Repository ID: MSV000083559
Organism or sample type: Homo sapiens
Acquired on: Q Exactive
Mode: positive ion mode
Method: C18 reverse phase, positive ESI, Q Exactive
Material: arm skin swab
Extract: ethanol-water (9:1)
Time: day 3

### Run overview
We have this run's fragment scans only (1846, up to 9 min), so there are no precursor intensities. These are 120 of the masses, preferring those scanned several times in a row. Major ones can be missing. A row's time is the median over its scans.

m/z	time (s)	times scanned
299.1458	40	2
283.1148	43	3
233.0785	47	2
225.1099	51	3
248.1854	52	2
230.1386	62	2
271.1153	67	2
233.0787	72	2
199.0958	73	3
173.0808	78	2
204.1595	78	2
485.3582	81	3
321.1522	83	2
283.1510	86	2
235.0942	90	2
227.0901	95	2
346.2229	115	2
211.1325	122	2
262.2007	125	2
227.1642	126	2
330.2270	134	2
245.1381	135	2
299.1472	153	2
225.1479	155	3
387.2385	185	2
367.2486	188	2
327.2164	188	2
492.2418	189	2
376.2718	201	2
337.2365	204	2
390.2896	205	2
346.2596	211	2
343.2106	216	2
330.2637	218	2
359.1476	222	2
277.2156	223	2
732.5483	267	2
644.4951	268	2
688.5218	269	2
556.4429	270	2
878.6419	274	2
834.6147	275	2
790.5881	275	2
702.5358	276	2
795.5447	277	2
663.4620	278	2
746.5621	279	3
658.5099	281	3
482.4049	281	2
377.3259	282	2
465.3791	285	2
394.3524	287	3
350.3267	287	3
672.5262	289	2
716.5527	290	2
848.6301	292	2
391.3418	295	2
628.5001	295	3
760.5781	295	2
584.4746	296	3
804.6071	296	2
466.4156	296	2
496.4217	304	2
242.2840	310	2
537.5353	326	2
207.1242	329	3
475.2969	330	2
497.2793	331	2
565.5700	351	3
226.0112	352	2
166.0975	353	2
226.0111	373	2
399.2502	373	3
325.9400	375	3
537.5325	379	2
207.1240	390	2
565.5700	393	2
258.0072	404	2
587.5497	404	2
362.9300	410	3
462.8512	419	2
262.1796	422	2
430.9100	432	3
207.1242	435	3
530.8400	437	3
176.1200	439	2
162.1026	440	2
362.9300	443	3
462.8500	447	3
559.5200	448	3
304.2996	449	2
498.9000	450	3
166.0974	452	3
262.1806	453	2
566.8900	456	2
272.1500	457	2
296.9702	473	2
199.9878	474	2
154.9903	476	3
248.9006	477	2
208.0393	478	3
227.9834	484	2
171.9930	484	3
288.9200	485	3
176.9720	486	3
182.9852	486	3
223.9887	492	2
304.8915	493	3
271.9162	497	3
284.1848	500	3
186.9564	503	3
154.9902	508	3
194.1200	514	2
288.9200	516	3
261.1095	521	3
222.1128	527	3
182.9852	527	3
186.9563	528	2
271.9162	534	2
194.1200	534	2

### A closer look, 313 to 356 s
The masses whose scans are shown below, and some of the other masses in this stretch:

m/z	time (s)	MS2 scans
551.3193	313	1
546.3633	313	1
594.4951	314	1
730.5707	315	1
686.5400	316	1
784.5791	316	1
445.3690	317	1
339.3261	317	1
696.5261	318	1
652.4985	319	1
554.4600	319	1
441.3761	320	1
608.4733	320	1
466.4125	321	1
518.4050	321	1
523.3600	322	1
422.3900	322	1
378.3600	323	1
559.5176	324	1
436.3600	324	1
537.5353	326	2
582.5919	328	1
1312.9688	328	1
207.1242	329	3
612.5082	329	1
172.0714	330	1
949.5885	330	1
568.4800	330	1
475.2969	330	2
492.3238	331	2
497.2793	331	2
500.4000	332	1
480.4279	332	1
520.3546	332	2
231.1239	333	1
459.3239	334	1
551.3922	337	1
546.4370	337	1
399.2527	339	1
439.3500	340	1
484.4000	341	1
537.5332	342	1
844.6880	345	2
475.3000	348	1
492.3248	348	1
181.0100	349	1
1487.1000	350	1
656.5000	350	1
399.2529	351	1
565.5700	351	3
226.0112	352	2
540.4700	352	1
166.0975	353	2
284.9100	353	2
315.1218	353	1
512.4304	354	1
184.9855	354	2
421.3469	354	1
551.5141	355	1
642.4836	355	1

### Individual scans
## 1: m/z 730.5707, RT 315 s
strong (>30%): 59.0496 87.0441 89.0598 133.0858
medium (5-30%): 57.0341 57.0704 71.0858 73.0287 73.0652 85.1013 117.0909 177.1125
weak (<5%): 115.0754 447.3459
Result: Likely formula C37H76O12 ([M+NH4]+, ion C37H80NO12+). Class: Organooxygen compounds.
Annotated peaks: 177.1125 C8H17O4+; 133.0858 C6H13O3+; 117.0909 C6H13O2+; 115.0754 C6H11O2+; 89.0598 C4H9O2+; 87.0441 C4H7O2+; 85.1013 C6H13+; 73.0652 C4H9O+; 73.0287 C3H5O2+; 71.0858 C5H11+; 59.0496 C3H7O+; 57.0704 C4H9+; 57.0341 C3H5O+

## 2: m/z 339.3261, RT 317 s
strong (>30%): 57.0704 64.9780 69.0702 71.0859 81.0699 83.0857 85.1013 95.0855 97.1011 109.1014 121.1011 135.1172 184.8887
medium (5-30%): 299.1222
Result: Ion formula C22H43O2+; adduct and structure open. Class: Fatty Acyls.
Annotated peaks: 135.1172 C10H15+; 121.1011 C9H13+; 109.1014 C8H13+; 97.1011 C7H13+; 95.0855 C7H11+; 85.1013 C6H13+; 83.0857 C6H11+; 81.0699 C6H9+; 71.0859 C5H11+; 69.0702 C5H9+; 57.0704 C4H9+

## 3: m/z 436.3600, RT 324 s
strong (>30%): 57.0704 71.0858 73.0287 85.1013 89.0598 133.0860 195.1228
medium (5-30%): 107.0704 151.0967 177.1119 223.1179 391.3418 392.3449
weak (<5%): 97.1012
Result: Likely formula C23H46O6 ([M+NH4]+, ion C23H50NO6+). Class: Carboxylic acids and derivatives.
Annotated peaks: 391.3418 C22H47O5+ loss of CH3NO; 223.1179 C9H19O6+; 195.1228 C8H19O5+; 151.0967 C6H15O4+; 107.0704 C4H11O3+; 97.1012 C7H13+; 85.1013 C6H13+; 73.0287 C3H5O2+; 71.0858 C5H11+; 57.0704 C4H9+
Possible structures for C23H46O6 [M+NH4]+ (probability): CCCCCCCCCCCCCCOCCOCCOCCOCCOC=O (in silico): 0.21; not listed: 0.79

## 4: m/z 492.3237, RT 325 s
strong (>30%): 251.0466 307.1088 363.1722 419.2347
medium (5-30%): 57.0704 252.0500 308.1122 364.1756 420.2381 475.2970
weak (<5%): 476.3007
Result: Tentatively bis(2,4-ditert-butylphenyl) hydrogen phosphate, CC(C)(C)c1ccc(OP(=O)(O)Oc2ccc(C(C)(C)C)cc2C(C)(C)C)c(C(C)(C)C)c1 (C28H43O4P, [M+NH4]+). Class: Organic phosphoric acids and derivatives.
Annotated peaks: 475.2970 C28H44O4P+ loss of NH3; 419.2347 C24H36O4P+ loss of C4H11N; 363.1722 C20H28O4P+; 307.1088 C16H20O4P+; 251.0466 C12H12O4P+; 57.0704 C4H9+
Possible structures for C28H43O4P [M+NH4]+ (probability): bis(2,4-ditert-butylphenyl) hydrogen phosphate, CC(C)(C)c1ccc(OP(=O)(O)Oc2ccc(C(C)(C)C)cc2C(C)(C)C)c(C(C)(C)C)c1: 0.64; bis(2,6-ditert-butylphenyl) hydrogen phosphate, CC(C)(C)c1cccc(C(C)(C)C)c1OP(=O)(O)Oc1c(C(C)(C)C)cccc1C(C)(C)C: 0.04; bis(3,5-ditert-butylphenyl) hydrogen phosphate, CC(C)(C)c1cc(OP(=O)(O)Oc2cc(C(C)(C)C)cc(C(C)(C)C)c2)cc(C(C)(C)C)c1: 0.03; not listed: 0.29

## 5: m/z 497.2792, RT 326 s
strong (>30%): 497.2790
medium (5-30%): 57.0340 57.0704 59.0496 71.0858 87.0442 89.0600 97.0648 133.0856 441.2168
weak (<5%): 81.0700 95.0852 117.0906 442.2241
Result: Comes out with scan 4, and together they fit one molecule, C28H43O4P, as [M+NH4]+ there and [M+Na]+ here. The ion is then C28H43NaO4P+.
Annotated peaks: 497.2790 C28H43NaO4P+ precursor; 442.2241 C24H36NaO4P+•; 441.2168 C24H35NaO4P+ loss of C4H8; 97.0648 C6H9O+; 95.0852 C7H11+; 81.0700 C6H9+; 71.0858 C5H11+; 59.0496 C3H7O+; 57.0704 C4H9+; 57.0340 C3H5O+

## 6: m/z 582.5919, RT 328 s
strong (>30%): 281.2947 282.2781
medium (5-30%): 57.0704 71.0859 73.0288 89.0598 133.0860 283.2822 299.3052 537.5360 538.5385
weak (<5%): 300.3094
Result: Likely formula C36H72N2O2 ([M+NH4]+, ion C36H76N3O2+).
Annotated peaks: 537.5360 C34H69N2O2+ loss of C2H7N; 299.3052 C18H39N2O+; 282.2781 C18H36NO+; 281.2947 C18H37N2+; 73.0288 C3H5O2+; 71.0859 C5H11+; 57.0704 C4H9+
Possible structures for C36H72N2O2 [M+NH4]+ (probability): N-[2-(hexadecanoylamino)ethyl]octadecanamide, CCCCCCCCCCCCCCCCCC(=O)NCCNC(=O)CCCCCCCCCCCCCCC: 0.62; not listed: 0.38

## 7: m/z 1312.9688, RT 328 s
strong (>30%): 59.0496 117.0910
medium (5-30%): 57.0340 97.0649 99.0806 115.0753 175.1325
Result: Tentative composition C66H138NO23+.
Annotated peaks: 175.1325 C9H19O3+; 117.0910 C6H13O2+; 115.0753 C6H11O2+; 99.0806 C6H11O+; 97.0649 C6H9O+; 59.0496 C3H7O+; 57.0340 C3H5O+
Possible structures for C66H134O23 [M+NH4]+ (probability): CC(O)COC(C)COC(C)COC(C)COC(C)COC(C)COC(C)COC(C)COC(C)COC(C)COC(C)COC(C)COC(C)COC(C)COC(C)COC(C)COC(C)COC(C)COC(C)COC(C)COC(C)COC(C)CO: 0.18; not listed: 0.82

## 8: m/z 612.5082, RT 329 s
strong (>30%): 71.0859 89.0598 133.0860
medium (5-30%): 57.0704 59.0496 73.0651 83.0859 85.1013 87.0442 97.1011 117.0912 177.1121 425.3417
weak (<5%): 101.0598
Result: Likely formula C32H66O9 ([M+NH4]+, ion C32H70NO9+).
Annotated peaks: 117.0912 C6H13O2+; 101.0598 C5H9O2+; 97.1011 C7H13+; 87.0442 C4H7O2+; 85.1013 C6H13+; 83.0859 C6H11+; 73.0651 C4H9O+; 71.0859 C5H11+; 59.0496 C3H7O+; 57.0704 C4H9+
Possible structures for C32H66O9 [M+NH4]+ (probability): CCCCCCCCCCCCCCCCOCCOCCOCCOCCOCCOCCOCCOCCO: 0.47; not listed: 0.53

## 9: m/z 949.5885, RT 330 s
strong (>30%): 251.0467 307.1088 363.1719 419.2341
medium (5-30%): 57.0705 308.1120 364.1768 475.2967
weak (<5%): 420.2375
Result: Elutes with scan 4, and together they fit one molecule, C28H43O4P, as [M+NH4]+ there and [2M+H]+ here. The ion is then C56H87O8P2+.
Annotated peaks: 251.0467 C12H12O4P+; 57.0705 C4H9+

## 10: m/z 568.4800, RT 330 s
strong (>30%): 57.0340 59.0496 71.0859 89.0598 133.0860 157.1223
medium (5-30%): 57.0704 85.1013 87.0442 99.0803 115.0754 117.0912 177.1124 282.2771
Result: Likely formula C30H62O8 ([M+NH4]+, ion C30H66NO8+).
Annotated peaks: 157.1223 C9H17O2+; 117.0912 C6H13O2+; 115.0754 C6H11O2+; 99.0803 C6H11O+; 87.0442 C4H7O2+; 85.1013 C6H13+; 71.0859 C5H11+; 59.0496 C3H7O+; 57.0704 C4H9+; 57.0340 C3H5O+

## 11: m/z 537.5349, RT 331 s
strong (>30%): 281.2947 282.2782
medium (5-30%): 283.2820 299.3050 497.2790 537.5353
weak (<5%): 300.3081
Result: [M+H]+ of C34H68N2O2; a weak lead is N-[2-(hexadecanoylamino)ethyl]hexadecanamide, CCCCCCCCCCCCCCCC(=O)NCCNC(=O)CCCCCCCCCCCCCCC or something close to it. Class: Fatty Acyls.
Annotated peaks: 537.5353 C34H69N2O2+ precursor; 299.3050 C18H39N2O+; 282.2782 C18H36NO+; 281.2947 C18H37N2+

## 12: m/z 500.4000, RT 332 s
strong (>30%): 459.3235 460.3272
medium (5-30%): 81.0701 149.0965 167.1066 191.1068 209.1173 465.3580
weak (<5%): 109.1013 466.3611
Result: By mass alone: 149.0965 C10H13O+, 81.0701 C6H9+.

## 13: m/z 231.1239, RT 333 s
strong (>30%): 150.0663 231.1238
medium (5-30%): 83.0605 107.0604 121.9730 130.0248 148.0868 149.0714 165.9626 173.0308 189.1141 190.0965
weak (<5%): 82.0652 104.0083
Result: Likely formula C12H14N4O ([M+H]+, ion C12H15N4O+). This scan alone may not settle the call.
Annotated peaks: 231.1238 C12H15N4O+ precursor; 190.0965 C10H12N3O+ loss of C2H3N; 189.1141 C10H13N4+ loss of C2H2O; 150.0663 C7H8N3O+ loss of C5H7N; 149.0714 C8H9N2O+ loss of C4H6N2; 148.0868 C8H10N3+ loss of C4H5NO; 107.0604 C6H7N2+; 83.0605 C4H7N2+; 82.0652 C5H8N+

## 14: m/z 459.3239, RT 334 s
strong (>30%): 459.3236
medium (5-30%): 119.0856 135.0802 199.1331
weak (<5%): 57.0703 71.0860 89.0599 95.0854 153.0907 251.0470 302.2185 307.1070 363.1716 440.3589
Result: Tentative formulas, best first: C25H48O5P+ 0.23. By mass alone: 119.0856 C9H11+, 95.0854 C7H11+, 89.0599 C4H9O2+, 71.0860 C5H11+, 57.0703 C4H9+.

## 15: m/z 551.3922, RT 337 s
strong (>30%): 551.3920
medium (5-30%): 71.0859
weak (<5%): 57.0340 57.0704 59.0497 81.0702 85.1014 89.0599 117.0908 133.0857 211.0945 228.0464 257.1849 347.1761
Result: Tentative composition C30H56NaO7+.
Annotated peaks: 551.3920 C30H56NaO7+ precursor; 211.0945 C9H16NaO4+; 117.0908 C6H13O2+; 85.1014 C6H13+; 81.0702 C6H9+; 71.0859 C5H11+; 59.0497 C3H7O+; 57.0704 C4H9+; 57.0340 C3H5O+

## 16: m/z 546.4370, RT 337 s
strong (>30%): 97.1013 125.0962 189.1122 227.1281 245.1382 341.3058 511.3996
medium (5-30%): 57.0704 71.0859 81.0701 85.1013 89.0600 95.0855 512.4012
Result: Likely formula C30H56O7 ([M+NH4]+, ion C30H60NO7+). Class: Glycerolipids.
Annotated peaks: 511.3996 C30H55O6+ loss of H2O + NH3; 341.3058 C21H41O3+; 245.1382 C12H21O5+; 227.1281 C12H19O4+; 189.1122 C9H17O4+; 125.0962 C8H13O+; 97.1013 C7H13+; 95.0855 C7H11+; 85.1013 C6H13+; 81.0701 C6H9+; 71.0859 C5H11+; 57.0704 C4H9+

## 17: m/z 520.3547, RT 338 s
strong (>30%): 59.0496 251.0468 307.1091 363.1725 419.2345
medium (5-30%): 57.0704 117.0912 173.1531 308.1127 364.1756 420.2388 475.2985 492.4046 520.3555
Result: Tentatively bis(2,4-ditert-butylphenyl) ethyl phosphate, CCOP(=O)(Oc1ccc(C(C)(C)C)cc1C(C)(C)C)Oc1ccc(C(C)(C)C)cc1C(C)(C)C (C30H47O4P, [M+NH4]+).
Annotated peaks: 520.3555 C30H51NO4P+ precursor; 475.2985 C28H44O4P+ loss of C2H7N; 419.2345 C24H36O4P+; 363.1725 C20H28O4P+; 307.1091 C16H20O4P+; 251.0468 C12H12O4P+; 59.0496 C3H7O+; 57.0704 C4H9+
Possible structures for C30H47O4P [M+NH4]+ (probability): bis(2,4-ditert-butylphenyl) ethyl phosphate, CCOP(=O)(Oc1ccc(C(C)(C)C)cc1C(C)(C)C)Oc1ccc(C(C)(C)C)cc1C(C)(C)C: 0.52; not listed: 0.48

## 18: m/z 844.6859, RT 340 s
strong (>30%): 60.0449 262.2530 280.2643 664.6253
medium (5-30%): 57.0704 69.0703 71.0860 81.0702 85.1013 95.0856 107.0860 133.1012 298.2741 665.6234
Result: A weak lead: HexCer 42:1;O4, C48H93NO10, [M+H]+.
Annotated peaks: 665.6234 C46H81O2+; 664.6253 C42H82NO4+; 298.2741 C18H36NO2+; 280.2643 C18H34NO+; 262.2530 C18H32N+; 133.1012 C10H13+; 107.0860 C8H11+; 95.0856 C7H11+; 85.1013 C6H13+; 81.0702 C6H9+; 71.0860 C5H11+; 69.0703 C5H9+; 60.0449 C2H6NO+; 57.0704 C4H9+

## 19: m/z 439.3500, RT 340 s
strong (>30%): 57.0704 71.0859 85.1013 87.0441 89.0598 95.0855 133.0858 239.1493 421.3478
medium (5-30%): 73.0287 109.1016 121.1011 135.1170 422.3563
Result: By mass alone: 135.1170 C10H15+, 121.1011 C9H13+, 109.1016 C8H13+, 95.0855 C7H11+, 89.0598 C4H9O2+, 87.0441 C4H7O2+, 85.1013 C6H13+, 73.0287 C3H5O2+, 71.0859 C5H11+, 57.0704 C4H9+.

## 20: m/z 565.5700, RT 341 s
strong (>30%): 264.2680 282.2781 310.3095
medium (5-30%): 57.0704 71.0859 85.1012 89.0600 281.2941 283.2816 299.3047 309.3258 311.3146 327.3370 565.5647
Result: [M+H]+ of C36H72N2O2; probably N-[2-(hexadecanoylamino)ethyl]octadecanamide, CCCCCCCCCCCCCCCCCC(=O)NCCNC(=O)CCCCCCCCCCCCCCC or a near isomer.
Annotated peaks: 565.5647 C36H73N2O2+ precursor; 327.3370 C20H43N2O+; 310.3095 C20H40NO+; 309.3258 C20H41N2+; 299.3047 C18H39N2O+; 282.2781 C18H36NO+; 281.2941 C18H37N2+; 264.2680 C18H34N+; 85.1012 C6H13+; 71.0859 C5H11+; 57.0704 C4H9+

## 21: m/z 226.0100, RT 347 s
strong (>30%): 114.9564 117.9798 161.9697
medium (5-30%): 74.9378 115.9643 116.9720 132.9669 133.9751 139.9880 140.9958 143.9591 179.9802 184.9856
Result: Reads as inorganic or metal-containing ion.

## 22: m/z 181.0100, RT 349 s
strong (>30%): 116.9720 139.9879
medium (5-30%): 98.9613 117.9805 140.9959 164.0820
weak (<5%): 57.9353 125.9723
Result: Reads as inorganic or metal-containing ion. This scan alone may not settle the call.

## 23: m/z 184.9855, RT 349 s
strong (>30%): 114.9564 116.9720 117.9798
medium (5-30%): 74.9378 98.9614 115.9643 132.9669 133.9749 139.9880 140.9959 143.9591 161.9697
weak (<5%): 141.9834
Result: Reads as inorganic or metal-containing ion.

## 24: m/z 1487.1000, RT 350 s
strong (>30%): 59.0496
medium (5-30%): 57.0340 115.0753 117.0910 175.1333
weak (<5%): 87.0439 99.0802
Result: By mass alone: 59.0496 C3H7O+, 57.0340 C3H5O+.

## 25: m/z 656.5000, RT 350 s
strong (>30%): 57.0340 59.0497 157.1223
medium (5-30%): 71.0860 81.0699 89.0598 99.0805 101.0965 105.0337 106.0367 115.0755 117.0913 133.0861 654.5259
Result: By mass alone: 117.0913 C6H13O2+, 101.0965 C6H13O+, 89.0598 C4H9O2+, 81.0699 C6H9+, 71.0860 C5H11+, 59.0497 C3H7O+, 57.0340 C3H5O+.

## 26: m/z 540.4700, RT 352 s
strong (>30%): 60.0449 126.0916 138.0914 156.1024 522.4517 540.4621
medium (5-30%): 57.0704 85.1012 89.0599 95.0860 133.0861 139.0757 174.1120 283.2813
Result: By mass alone: 156.1024 C8H14NO2+, 126.0916 C7H12NO+, 95.0860 C7H11+, 89.0599 C4H9O2+, 85.1012 C6H13+, 60.0449 C2H6NO+, 57.0704 C4H9+.

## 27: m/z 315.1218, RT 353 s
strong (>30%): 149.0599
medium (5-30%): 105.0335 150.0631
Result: [M+H]+ of C18H18O5, probably Diethylene glycol dibenzoate, O=C(OCCOCCOC(=O)c1ccccc1)c1ccccc1.
Annotated peaks: 149.0599 C9H9O2+; 105.0335 C7H5O+ benzoyl
Possible structures for C18H18O5 [M+H]+ (probability): Diethylene glycol dibenzoate, O=C(OCCOCCOC(=O)c1ccccc1)c1ccccc1: 0.84; not listed: 0.16

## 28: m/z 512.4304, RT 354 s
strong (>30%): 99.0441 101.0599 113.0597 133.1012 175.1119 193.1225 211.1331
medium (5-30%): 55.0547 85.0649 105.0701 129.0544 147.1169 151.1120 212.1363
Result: Likely formula C30H54O5 ([M+NH4]+, ion C30H58NO5+).
Annotated peaks: 211.1331 C12H19O3+; 193.1225 C12H17O2+; 175.1119 C12H15O+; 151.1120 C10H15O+; 147.1169 C11H15+; 133.1012 C10H13+; 129.0544 C6H9O3+; 113.0597 C6H9O2+; 105.0701 C8H9+; 101.0599 C5H9O2+; 99.0441 C5H7O2+; 85.0649 C5H9O+; 55.0547 C4H7+

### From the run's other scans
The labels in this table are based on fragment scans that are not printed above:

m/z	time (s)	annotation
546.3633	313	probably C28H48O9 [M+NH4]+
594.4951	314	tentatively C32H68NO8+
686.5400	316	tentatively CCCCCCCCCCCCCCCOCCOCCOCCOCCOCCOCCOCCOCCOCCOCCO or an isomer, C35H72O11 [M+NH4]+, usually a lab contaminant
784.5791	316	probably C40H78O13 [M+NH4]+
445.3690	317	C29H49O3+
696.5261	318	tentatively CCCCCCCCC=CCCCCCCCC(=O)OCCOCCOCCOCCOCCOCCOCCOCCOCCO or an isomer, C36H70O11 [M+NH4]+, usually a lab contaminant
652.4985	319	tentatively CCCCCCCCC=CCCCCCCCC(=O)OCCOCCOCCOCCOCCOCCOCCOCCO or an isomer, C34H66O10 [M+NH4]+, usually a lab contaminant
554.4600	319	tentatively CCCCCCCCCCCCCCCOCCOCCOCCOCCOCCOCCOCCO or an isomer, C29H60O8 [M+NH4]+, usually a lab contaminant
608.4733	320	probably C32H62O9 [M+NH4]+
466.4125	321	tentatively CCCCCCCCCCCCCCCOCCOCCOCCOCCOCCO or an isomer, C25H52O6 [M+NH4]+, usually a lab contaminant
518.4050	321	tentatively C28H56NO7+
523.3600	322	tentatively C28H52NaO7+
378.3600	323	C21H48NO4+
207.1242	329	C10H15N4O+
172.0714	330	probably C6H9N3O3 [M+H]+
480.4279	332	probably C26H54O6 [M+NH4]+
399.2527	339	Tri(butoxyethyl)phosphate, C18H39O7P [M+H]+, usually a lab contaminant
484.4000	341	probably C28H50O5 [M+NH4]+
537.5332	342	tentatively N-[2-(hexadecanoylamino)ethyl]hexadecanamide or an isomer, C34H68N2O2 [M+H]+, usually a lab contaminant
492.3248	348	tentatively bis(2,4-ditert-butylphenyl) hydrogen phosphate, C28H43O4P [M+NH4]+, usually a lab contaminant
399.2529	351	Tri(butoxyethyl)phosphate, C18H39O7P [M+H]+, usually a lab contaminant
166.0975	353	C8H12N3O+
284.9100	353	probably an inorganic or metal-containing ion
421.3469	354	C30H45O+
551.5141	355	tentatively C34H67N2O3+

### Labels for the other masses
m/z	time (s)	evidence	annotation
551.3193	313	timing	probably [M+Na]+ of the molecule that gives 546.3633 (C28H48O9)
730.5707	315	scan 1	probably C37H76O12 [M+NH4]+
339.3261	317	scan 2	C22H43O2+
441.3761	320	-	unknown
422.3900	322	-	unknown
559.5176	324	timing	probably [M+Na]+ of the molecule that gives 537.5353 (tentatively N-[2-(hexadecanoylamino)ethyl]hexadecanamide or an isomer), usually a lab contaminant
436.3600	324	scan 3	probably C23H46O6 [M+NH4]+
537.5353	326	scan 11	tentatively N-[2-(hexadecanoylamino)ethyl]hexadecanamide or an isomer, C34H68N2O2 [M+H]+, usually a lab contaminant
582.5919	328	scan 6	probably C36H72N2O2 [M+NH4]+
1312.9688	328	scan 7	tentatively C66H138NO23+
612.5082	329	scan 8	probably C32H66O9 [M+NH4]+
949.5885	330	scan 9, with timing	probably [2M+H]+ of the molecule that gives 492.3238 (C28H43O4P), usually a lab contaminant
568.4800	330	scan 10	probably C30H62O8 [M+NH4]+
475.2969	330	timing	probably [M+H]+ of the molecule that gives 492.3238 (C28H43O4P), usually a lab contaminant
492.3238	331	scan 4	tentatively bis(2,4-ditert-butylphenyl) hydrogen phosphate, C28H43O4P [M+NH4]+, usually a lab contaminant
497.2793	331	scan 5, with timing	probably [M+Na]+ of the molecule that gives 492.3238 (C28H43O4P), usually a lab contaminant
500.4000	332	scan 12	unknown
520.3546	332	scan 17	tentatively bis(2,4-ditert-butylphenyl) ethyl phosphate, C30H47O4P [M+NH4]+, usually a lab contaminant
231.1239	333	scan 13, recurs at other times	probably C12H14N4O [M+H]+ (perhaps background, or a peak's tail)
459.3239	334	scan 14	unknown
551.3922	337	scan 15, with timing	probably [M+Na]+ of the molecule that gives 546.4370 (C30H56O7)
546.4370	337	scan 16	probably C30H56O7 [M+NH4]+
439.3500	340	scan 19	unknown
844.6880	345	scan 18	tentatively HexCer 42:1;O4, C48H93NO10 [M+H]+
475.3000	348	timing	probably [M+H]+ of the molecule that gives 492.3248 (C28H43O4P), usually a lab contaminant
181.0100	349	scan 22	probably an inorganic or metal-containing ion
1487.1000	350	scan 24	unknown
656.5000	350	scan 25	unknown
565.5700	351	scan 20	likely N-[2-(hexadecanoylamino)ethyl]octadecanamide or an isomer, C36H72N2O2 [M+H]+, usually a lab contaminant
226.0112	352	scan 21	probably an inorganic or metal-containing ion
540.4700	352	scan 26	unknown
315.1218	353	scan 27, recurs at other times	likely Diethylene glycol dibenzoate, C18H18O5 [M+H]+, usually a lab contaminant (perhaps background, or a peak's tail)
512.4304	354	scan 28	probably C30H54O5 [M+NH4]+
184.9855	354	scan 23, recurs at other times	probably an inorganic or metal-containing ion (perhaps background, or a peak's tail)
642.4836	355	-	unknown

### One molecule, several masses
- At 313 s, 2 masses probably come from one molecule, C28H48O9: 546.3633 [M+NH4]+ and 551.3193 [M+Na]+.
- At 326 s, 2 masses probably come from one molecule, tentatively N-[2-(hexadecanoylamino)ethyl]hexadecanamide or an isomer (C34H68N2O2), usually a lab contaminant: 537.5353 [M+H]+ and 559.5176 [M+Na]+.
- At 331 s, 4 masses probably come from one molecule, tentatively bis(2,4-ditert-butylphenyl) hydrogen phosphate (C28H43O4P), usually a lab contaminant: 492.3238 [M+NH4]+, 475.2969 [M+H]+, 497.2793 [M+Na]+ and 949.5885 [2M+H]+.
- At 337 s, 2 masses probably come from one molecule, C30H56O7: 546.4370 [M+NH4]+ and 551.3922 [M+Na]+.
- At 348 s, 2 masses probably come from one molecule, tentatively bis(2,4-ditert-butylphenyl) hydrogen phosphate (C28H43O4P), usually a lab contaminant: 492.3248 [M+NH4]+ and 475.3000 [M+H]+.